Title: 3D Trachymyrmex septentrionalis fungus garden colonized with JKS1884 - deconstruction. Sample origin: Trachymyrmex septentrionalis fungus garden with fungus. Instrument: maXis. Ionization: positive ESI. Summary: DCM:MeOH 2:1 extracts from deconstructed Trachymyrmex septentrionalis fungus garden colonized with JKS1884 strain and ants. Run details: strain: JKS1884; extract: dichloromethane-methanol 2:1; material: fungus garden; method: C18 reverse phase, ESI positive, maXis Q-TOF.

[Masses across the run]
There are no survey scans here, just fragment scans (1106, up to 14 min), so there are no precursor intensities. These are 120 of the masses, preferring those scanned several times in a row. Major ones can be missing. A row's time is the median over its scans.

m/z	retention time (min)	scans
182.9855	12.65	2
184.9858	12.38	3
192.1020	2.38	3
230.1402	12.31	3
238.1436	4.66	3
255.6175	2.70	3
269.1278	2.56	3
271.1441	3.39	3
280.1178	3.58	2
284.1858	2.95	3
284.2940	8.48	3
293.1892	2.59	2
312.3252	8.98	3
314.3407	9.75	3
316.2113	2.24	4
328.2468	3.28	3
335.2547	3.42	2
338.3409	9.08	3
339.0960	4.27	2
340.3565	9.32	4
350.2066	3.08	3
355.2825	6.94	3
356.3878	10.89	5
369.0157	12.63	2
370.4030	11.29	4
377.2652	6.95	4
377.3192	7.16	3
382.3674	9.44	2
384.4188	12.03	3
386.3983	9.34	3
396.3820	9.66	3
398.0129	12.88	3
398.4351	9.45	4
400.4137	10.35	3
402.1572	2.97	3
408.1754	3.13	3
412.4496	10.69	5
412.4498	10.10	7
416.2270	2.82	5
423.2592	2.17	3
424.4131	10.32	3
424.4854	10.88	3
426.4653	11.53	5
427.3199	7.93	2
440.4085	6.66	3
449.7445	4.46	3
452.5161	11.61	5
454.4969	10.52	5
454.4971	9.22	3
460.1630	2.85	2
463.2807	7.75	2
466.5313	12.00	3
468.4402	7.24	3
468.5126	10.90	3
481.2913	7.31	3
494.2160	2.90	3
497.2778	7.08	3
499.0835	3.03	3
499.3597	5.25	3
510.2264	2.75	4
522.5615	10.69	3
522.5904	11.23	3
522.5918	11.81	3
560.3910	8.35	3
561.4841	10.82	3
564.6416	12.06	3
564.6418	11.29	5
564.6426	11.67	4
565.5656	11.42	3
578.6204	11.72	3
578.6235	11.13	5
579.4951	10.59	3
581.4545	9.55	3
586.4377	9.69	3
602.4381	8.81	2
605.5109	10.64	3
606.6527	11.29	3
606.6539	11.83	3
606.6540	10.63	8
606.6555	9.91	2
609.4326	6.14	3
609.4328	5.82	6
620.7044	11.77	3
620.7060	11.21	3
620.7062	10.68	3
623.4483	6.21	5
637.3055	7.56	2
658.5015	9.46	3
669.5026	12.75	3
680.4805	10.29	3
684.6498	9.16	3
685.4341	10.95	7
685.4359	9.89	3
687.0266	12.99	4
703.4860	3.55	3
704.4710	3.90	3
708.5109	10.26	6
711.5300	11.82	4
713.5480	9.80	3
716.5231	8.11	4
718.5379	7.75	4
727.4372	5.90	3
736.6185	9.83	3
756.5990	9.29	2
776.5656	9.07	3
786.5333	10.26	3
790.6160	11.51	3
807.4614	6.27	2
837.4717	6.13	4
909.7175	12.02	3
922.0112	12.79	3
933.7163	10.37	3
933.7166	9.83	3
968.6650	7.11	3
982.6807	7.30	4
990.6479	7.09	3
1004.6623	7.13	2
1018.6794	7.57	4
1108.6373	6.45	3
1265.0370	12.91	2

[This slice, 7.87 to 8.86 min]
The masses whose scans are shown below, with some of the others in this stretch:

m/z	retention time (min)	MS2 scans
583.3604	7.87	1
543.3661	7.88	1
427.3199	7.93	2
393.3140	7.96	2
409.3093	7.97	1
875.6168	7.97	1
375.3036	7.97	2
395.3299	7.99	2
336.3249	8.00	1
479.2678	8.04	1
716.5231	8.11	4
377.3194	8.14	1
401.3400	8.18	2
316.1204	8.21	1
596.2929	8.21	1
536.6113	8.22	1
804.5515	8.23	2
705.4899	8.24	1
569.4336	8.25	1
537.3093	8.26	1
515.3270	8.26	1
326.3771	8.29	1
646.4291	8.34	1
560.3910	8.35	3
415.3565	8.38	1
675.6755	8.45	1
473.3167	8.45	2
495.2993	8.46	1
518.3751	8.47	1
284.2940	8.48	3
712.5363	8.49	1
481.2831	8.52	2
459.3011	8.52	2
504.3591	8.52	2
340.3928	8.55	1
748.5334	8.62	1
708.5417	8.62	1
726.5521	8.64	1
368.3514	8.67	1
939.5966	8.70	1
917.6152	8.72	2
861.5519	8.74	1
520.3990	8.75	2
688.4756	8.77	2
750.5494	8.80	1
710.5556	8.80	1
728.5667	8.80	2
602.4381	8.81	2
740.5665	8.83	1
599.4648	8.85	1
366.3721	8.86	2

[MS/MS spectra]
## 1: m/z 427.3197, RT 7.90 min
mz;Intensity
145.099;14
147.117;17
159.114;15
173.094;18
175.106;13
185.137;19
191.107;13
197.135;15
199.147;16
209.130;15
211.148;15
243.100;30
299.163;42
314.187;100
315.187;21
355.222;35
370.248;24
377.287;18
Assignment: Tentative composition C28H43O3+.

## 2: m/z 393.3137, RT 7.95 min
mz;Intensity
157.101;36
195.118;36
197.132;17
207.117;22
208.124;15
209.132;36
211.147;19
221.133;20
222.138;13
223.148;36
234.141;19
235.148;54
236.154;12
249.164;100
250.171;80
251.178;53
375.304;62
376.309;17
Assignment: Tentative composition C28H41O+.
Peaks: 157.101: C12H13+; 195.118: C15H15+; 197.132: C15H17+; 207.117: C16H15+; 208.124: C16H16+•; 209.132: C16H17+; 221.133: C17H17+; 223.148: C17H19+; 234.141: C18H18+•; 235.148: C18H19+; 249.164: C19H21+; 250.171: C19H22+•; 251.178: C19H23+; 375.304: C28H39+ (loss of H2O)

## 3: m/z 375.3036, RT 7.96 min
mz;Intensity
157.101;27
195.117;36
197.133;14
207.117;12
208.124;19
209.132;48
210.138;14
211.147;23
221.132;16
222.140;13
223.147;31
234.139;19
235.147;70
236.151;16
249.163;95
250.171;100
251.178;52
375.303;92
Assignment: Tentative composition C28H39+. Another ion of the same compound would help confirm this.
Peaks: 157.101: C12H13+; 195.117: C15H15+; 197.133: C15H17+; 207.117: C16H15+; 209.132: C16H17+; 211.147: C16H19+; 221.132: C17H17+; 222.140: C17H18+•; 223.147: C17H19+; 235.147: C18H19+; 249.163: C19H21+; 250.171: C19H22+•; 375.303: C28H39+ (precursor)

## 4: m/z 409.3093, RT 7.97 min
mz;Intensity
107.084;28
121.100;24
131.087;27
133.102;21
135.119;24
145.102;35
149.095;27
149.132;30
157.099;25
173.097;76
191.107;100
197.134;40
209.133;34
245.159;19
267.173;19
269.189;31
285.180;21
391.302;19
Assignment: Tentative composition C28H41O2+.

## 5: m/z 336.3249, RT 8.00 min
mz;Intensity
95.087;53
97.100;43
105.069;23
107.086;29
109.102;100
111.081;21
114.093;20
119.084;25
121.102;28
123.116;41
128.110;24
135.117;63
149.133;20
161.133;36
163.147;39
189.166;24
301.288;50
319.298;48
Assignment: Ion formula C22H42NO+; adduct and structure open.
Peaks: 97.100: C7H13+; 105.069: C8H9+; 107.086: C8H11+; 109.102: C8H13+; 111.081: C7H11O+; 121.102: C9H13+; 123.116: C9H15+; 135.117: C10H15+; 149.133: C11H17+; 161.133: C12H17+; 301.288: C22H37+ (loss of H2O + NH3)

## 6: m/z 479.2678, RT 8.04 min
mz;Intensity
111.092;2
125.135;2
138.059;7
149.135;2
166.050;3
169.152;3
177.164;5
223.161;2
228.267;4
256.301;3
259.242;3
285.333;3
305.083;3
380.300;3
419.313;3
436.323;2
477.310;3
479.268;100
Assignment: Tentative composition C28H41NaO3P+. Another ion of the same compound would help confirm this.

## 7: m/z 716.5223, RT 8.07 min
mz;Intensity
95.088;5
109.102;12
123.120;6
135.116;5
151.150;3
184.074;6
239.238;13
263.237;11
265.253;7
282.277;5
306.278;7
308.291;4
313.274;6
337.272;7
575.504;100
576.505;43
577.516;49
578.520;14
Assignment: Ion formula C39H75NO8P+; adduct and structure open.
Peaks: 109.102: C8H13+; 135.116: C10H15+; 184.074: C5H15NO4P+; 239.238: C16H31O+; 263.237: C18H31O+; 265.253: C18H33O+; 306.278: C20H36NO+; 313.274: C19H37O3+; 575.504: C37H67O4+

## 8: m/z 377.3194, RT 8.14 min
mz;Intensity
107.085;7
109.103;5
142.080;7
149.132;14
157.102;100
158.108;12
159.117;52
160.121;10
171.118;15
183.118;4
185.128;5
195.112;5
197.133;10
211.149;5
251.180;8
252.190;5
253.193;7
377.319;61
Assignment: Tentative composition C28H41+.
Peaks: 149.132: C11H17+; 157.102: C12H13+; 158.108: C12H14+•; 159.117: C12H15+; 171.118: C13H15+; 183.118: C14H15+; 197.133: C15H17+; 211.149: C16H19+; 251.180: C19H23+; 377.319: C28H41+ (precursor)

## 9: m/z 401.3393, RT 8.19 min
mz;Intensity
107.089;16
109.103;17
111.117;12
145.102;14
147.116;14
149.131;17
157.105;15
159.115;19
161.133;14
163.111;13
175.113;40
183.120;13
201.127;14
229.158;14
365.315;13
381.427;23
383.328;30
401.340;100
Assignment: Tentative composition C27H45O2+.

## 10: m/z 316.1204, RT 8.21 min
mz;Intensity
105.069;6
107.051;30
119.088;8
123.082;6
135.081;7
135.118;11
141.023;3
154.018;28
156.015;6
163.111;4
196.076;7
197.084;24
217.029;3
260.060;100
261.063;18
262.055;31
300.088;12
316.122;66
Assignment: Likely Bumetrizole, Cc1cc(-n2nc3ccc(Cl)cc3n2)c(O)c(C(C)(C)C)c1 (C17H18ClN3O, [M+H]+). Likely class: Azoles.
Peaks: 105.069: C8H9+; 135.081: C9H11O+; 135.118: C10H15+; 154.018: C6H5ClN3+ (*n1nc2ccc(Cl)cc2n1); 196.076: C13H10NO+; 197.084: C10H14ClN2+; 260.060: C13H11ClN3O+ (*c1cc(C)cc(-n2nc3ccc(Cl)cc3n2)c1O); 316.122: C17H19ClN3O+ (precursor)
Chance of each structure for C17H18ClN3O [M+H]+: Bumetrizole, Cc1cc(-n2nc3ccc(Cl)cc3n2)c(O)c(C(C)(C)C)c1, p=89%; something else, p=11%

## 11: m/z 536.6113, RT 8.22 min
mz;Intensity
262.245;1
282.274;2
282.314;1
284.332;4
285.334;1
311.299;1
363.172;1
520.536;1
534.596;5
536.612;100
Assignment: Ion formula C37H78N+; adduct and structure open. This scan alone may not settle the call.

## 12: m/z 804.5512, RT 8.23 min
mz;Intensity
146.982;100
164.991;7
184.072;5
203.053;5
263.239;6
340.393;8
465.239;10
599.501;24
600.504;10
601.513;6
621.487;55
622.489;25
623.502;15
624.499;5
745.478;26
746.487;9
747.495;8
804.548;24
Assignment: A weak lead: PC 36:4, C44H80NO8P, [M+Na]+.
Peaks: 146.982: C2H5NaO4P+; 340.393: C23H50N+; 745.478: C41H71NaO8P+ (loss of C3H9N); 747.495: C41H73NaO8P+ (loss of C3H7N); 804.548: C44H80NNaO8P+ (precursor)

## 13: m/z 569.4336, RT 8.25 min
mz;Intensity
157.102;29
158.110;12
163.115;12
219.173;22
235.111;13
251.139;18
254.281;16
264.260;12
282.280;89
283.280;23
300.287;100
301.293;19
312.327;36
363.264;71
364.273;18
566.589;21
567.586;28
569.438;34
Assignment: Small ions: 157.102 C12H13+.

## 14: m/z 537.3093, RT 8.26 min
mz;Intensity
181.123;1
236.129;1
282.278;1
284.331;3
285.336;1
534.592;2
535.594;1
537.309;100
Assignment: Tentative composition C31H47NaO4P+. Another ion of the same compound would help confirm this.

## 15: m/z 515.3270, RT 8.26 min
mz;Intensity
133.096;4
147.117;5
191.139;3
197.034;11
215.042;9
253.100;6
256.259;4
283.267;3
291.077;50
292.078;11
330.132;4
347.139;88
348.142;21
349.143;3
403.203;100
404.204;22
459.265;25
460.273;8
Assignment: Precursor loses C4H8 to 459.265. Small ions: 147.117 C11H15+.

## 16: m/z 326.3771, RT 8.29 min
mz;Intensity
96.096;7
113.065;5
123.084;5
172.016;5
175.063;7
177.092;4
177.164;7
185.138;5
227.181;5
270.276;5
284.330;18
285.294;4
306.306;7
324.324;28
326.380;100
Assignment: Ion formula C22H48N+; adduct and structure open. This scan alone may not settle the call.

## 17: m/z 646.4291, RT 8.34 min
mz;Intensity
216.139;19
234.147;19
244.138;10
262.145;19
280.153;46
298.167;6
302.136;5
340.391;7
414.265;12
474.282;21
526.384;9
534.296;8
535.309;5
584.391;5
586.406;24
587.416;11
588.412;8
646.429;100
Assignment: Tentative composition C35H61NNaO8+.
Peaks: 216.139: C14H18NO+; 234.147: C12H21NNaO2+; 262.145: C15H20NO3+; 280.153: C13H23NNaO4+; 298.167: C15H24NO5+; 302.136: C15H21NNaO4+; 414.265: C23H37NNaO4+; 474.282: C25H41NNaO6+; 584.391: C33H55NNaO6+ (loss of C2H6O2); 586.406: C33H57NNaO6+ (loss of C2H4O2); 587.416: C33H58NNaO6+•; 646.429: C35H61NNaO8+ (precursor)

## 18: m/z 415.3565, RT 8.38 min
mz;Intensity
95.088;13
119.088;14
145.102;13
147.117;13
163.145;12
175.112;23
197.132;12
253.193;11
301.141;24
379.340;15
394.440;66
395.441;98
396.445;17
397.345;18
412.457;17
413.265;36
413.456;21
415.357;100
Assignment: C28H47O2+; most likely C28H46O2 as [M+H]+. No structure assigned. Much of the strong signal is not assigned to this ion.

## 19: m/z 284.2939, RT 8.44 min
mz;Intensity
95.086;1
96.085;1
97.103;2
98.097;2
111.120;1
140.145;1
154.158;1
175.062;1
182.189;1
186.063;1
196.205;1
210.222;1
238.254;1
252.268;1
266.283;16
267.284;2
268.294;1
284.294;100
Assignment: C18H38NO+; most likely C18H37NO as [M+H]+. No structure assigned.
Peaks: 95.086: C7H11+; 98.097: C6H12N+; 210.222: C14H28N+ (loss of C4H10O); 238.254: C16H32N+ (loss of C2H6O); 252.268: C17H34N+ (loss of CH4O); 266.283: C18H36N+ (loss of H2O); 284.294: C18H38NO+ (precursor)
Chance of each structure for C18H37NO [M+H]+: N-octadecylidenehydroxylamine, CCCCCCCCCCCCCCCCCC=NO, p=32%; N-octadecan-2-ylidenehydroxylamine, CCCCCCCCCCCCCCCCC(C)=NO, p=13%; something else, p=55%

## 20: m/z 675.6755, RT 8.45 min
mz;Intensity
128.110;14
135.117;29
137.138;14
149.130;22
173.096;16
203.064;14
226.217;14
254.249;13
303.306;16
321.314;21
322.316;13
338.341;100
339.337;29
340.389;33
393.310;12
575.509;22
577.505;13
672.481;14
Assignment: Ion formula C44H87N2O2+; adduct and structure open. This scan alone may not settle the call.
Peaks: 135.117: C10H15+; 173.096: C12H13O+; 226.217: C14H28NO+; 254.249: C16H32NO+; 303.306: C22H39+; 338.341: C22H44NO+; 339.337: C21H43N2O+

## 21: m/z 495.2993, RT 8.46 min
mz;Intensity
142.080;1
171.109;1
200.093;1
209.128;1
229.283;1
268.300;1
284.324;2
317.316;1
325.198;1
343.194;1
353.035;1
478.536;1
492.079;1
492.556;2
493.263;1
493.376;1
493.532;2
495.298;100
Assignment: Ion formula C29H45NaO3P+; adduct and structure open. Another ion of the same compound would help confirm this.

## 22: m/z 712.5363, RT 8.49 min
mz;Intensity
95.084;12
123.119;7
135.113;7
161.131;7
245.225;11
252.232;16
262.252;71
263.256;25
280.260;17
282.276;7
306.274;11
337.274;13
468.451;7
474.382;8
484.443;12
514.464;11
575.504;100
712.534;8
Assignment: Tentative composition C40H74NO9+.
Peaks: 252.232: C16H30NO+; 262.252: C18H32N+; 337.274: C21H37O3+; 474.382: C26H52NO6+; 514.464: C34H60NO2+; 575.504: C37H67O4+; 712.534: C40H74NO9+ (precursor)

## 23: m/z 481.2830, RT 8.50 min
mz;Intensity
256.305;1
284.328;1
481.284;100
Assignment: Ion formula C28H43NaO3P+; adduct and structure open. Another ion of the same compound would help confirm this.

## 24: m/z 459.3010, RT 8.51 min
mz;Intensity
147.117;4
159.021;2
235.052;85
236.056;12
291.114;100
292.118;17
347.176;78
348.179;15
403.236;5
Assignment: C28H44O3P+; most likely C28H43O3P as [M+H]+. No structure assigned.
Peaks: 147.117: C11H15+; 235.052: C12H12O3P+; 291.114: C16H20O3P+; 347.176: C20H28O3P+
Chance of each structure for C28H43O3P [M+H]+: bis(2,4-ditert-butylphenyl) hydrogen phosphite, CC(C)(C)c1ccc(OP(O)Oc2ccc(C(C)(C)C)cc2C(C)(C)C)c(C(C)(C)C)c1, p=49%; bis(3,5-ditert-butylphenyl) hydrogen phosphite, CC(C)(C)c1cc(OP(O)Oc2cc(C(C)(C)C)cc(C(C)(C)C)c2)cc(C(C)(C)C)c1, p=3%; bis(3,4-ditert-butylphenyl) hydrogen phosphite, CC(C)(C)c1ccc(OP(O)Oc2ccc(C(C)(C)C)c(C(C)(C)C)c2)cc1C(C)(C)C, p=3%; something else, p=45%

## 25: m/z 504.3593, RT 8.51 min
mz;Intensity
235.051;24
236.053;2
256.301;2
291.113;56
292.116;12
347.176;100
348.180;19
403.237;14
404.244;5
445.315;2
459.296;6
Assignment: Tentatively bis(2,4-ditert-butylphenyl) ethyl phosphite, CCOP(Oc1ccc(C(C)(C)C)cc1C(C)(C)C)Oc1ccc(C(C)(C)C)cc1C(C)(C)C (C30H47O3P, [M+NH4]+). This scan alone may not settle the call.
Peaks: 291.113: C16H20O3P+; 347.176: C20H28O3P+
Chance of each structure for C30H47O3P [M+NH4]+: bis(2,4-ditert-butylphenyl) ethyl phosphite, CCOP(Oc1ccc(C(C)(C)C)cc1C(C)(C)C)Oc1ccc(C(C)(C)C)cc1C(C)(C)C, p=58%; something else, p=42%

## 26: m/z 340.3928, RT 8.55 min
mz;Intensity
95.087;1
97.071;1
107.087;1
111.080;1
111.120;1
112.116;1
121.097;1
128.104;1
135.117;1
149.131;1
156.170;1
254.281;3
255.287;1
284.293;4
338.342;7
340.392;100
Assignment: Small ions: 135.117 C10H15+, 121.097 C4H13N2O2+, 95.087 C7H11+.

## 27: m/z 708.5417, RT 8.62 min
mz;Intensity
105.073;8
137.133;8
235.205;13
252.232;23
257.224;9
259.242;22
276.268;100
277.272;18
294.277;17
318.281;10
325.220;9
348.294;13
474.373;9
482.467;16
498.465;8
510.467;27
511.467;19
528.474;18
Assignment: A weak lead: HexCer 35:4;O2, C41H73NO8, [M+H]+.
Peaks: 137.133: C10H17+; 235.205: C16H27O+; 252.232: C16H30NO+; 259.242: C19H31+; 276.268: C19H34N+; 318.281: C21H36NO+; 510.467: C35H60NO+

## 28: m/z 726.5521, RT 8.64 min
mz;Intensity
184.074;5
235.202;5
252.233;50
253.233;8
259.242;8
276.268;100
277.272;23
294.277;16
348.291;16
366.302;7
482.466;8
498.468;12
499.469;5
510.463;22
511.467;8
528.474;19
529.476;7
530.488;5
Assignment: Probably HexCer 35:3;O3, C41H75NO9, as [M+H]+.
Peaks: 252.233: C16H30NO+; 259.242: C19H31+; 276.268: C19H34N+; 348.291: C22H38NO2+; 366.302: C22H40NO3+; 498.468: C34H60NO+

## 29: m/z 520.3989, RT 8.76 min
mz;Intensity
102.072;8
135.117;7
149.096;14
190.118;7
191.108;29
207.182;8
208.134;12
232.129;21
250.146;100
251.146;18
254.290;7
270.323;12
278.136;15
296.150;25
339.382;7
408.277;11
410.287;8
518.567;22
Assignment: Tentative composition C31H54NO5+.
Peaks: 135.117: C10H15+; 149.096: C10H13O+; 191.108: C12H15O2+; 208.134: C12H18NO2+; 250.146: C14H20NO3+; 296.150: C15H22NO5+; 408.277: C23H38NO5+

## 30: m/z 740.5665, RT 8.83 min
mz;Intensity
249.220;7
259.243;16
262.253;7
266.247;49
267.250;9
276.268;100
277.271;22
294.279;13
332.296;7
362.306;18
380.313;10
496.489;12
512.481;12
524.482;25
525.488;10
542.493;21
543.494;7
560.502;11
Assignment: C42H78NO9+; most likely C42H77NO9 as [M+H]+. No structure assigned.
Peaks: 249.220: C17H29O+; 259.243: C19H31+; 262.253: C18H32N+; 266.247: C17H32NO+; 276.268: C19H34N+; 294.279: C19H36NO+; 332.296: C22H38NO+; 362.306: C23H40NO2+; 496.489: C35H62N+; 542.493: C36H64NO2+

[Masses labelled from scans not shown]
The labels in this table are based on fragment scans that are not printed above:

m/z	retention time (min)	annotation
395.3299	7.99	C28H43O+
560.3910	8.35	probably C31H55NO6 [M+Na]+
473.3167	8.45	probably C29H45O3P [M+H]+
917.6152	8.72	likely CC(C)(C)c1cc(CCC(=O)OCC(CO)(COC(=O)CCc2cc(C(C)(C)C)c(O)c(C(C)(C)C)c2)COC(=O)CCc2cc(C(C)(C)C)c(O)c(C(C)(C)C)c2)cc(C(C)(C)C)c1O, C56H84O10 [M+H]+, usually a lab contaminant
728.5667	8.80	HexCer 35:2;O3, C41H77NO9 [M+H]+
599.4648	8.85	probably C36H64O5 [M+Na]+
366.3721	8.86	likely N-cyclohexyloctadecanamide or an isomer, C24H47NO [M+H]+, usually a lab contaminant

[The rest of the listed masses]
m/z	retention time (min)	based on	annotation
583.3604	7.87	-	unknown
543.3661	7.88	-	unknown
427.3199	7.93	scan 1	tentatively C28H43O3+
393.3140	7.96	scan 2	tentatively C28H41O+
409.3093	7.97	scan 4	tentatively C28H41O2+
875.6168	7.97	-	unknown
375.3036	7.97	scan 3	tentatively C28H39+
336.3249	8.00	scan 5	C22H42NO+
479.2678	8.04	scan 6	tentatively C28H41NaO3P+
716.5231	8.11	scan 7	C39H75NO8P+
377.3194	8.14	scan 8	tentatively C28H41+
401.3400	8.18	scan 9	tentatively C27H45O2+
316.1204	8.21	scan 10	likely Bumetrizole, C17H18ClN3O [M+H]+, usually a lab contaminant
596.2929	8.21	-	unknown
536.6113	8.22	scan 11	probably C37H78N+
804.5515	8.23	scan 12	tentatively PC 36:4, C44H80NO8P [M+Na]+
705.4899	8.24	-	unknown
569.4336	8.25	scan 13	unknown
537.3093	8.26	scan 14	tentatively C31H47NaO4P+
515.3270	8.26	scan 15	unknown
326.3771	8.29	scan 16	probably C22H48N+
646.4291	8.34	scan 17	tentatively C35H61NNaO8+
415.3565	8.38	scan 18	probably C28H46O2 [M+H]+ (the spectrum may be mixed)
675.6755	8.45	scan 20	probably C44H87N2O2+
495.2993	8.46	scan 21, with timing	probably [M+Na]+ of the molecule that gives 473.3167 (C29H45O3P)
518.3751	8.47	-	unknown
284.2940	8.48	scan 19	probably C18H37NO [M+H]+
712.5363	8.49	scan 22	tentatively C40H74NO9+
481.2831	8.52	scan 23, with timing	probably [M+Na]+ of the molecule that gives 459.3011 (C28H43O3P)
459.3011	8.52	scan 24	probably C28H43O3P [M+H]+
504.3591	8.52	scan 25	tentatively bis(2,4-ditert-butylphenyl) ethyl phosphite, C30H47O3P [M+NH4]+, usually a lab contaminant
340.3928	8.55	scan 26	unknown
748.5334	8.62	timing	probably [M+Na]+ of the molecule that gives 726.5521 (likely HexCer 35:3;O3)
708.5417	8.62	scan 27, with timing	tentatively HexCer 35:4;O2, C41H73NO8 [M+H]+, though it may just be [M+H-H2O]+ of the molecule that gives 726.5521 (likely HexCer 35:3;O3)
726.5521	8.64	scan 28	likely HexCer 35:3;O3, C41H75NO9 [M+H]+
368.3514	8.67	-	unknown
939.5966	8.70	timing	probably [M+Na]+ of the molecule that gives 917.6152 (C56H84O10), usually a lab contaminant
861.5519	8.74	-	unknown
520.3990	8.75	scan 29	tentatively C31H54NO5+
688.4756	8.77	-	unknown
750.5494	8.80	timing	probably [M+Na]+ of the molecule that gives 728.5667 (HexCer 35:2;O3)
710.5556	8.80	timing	probably [M+H-H2O]+ of the molecule that gives 728.5667 (HexCer 35:2;O3)
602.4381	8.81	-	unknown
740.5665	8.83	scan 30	probably C42H77NO9 [M+H]+

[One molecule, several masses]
- At 8.45 min, 2 masses probably come from one molecule, C29H45O3P: 473.3167 [M+H]+ and 495.2993 [M+Na]+.
- At 8.52 min, 2 masses probably come from one molecule, C28H43O3P: 459.3011 [M+H]+ and 481.2831 [M+Na]+.
- At 8.64 min, 2 masses probably come from one molecule, likely HexCer 35:3;O3 (C41H75NO9): 726.5521 [M+H]+ and 748.5334 [M+Na]+.
- At 8.72 min, 2 masses probably come from one molecule, likely CC(C)(C)c1cc(CCC(=O)OCC(CO)(COC(=O)CCc2cc(C(C)(C)C)c(O)c(C(C)(C)C)c2)COC(=O)CCc2cc(C(C)(C)C)c(O)c(C(C)(C)C)c2)cc(C(C)(C)C)c1O (C56H84O10), usually a lab contaminant: 917.6152 [M+H]+ and 939.5966 [M+Na]+.
- At 8.80 min, 3 masses probably come from one molecule, HexCer 35:2;O3 (C41H77NO9): 728.5667 [M+H]+, 750.5494 [M+Na]+ and 710.5556 [M+H-H2O]+.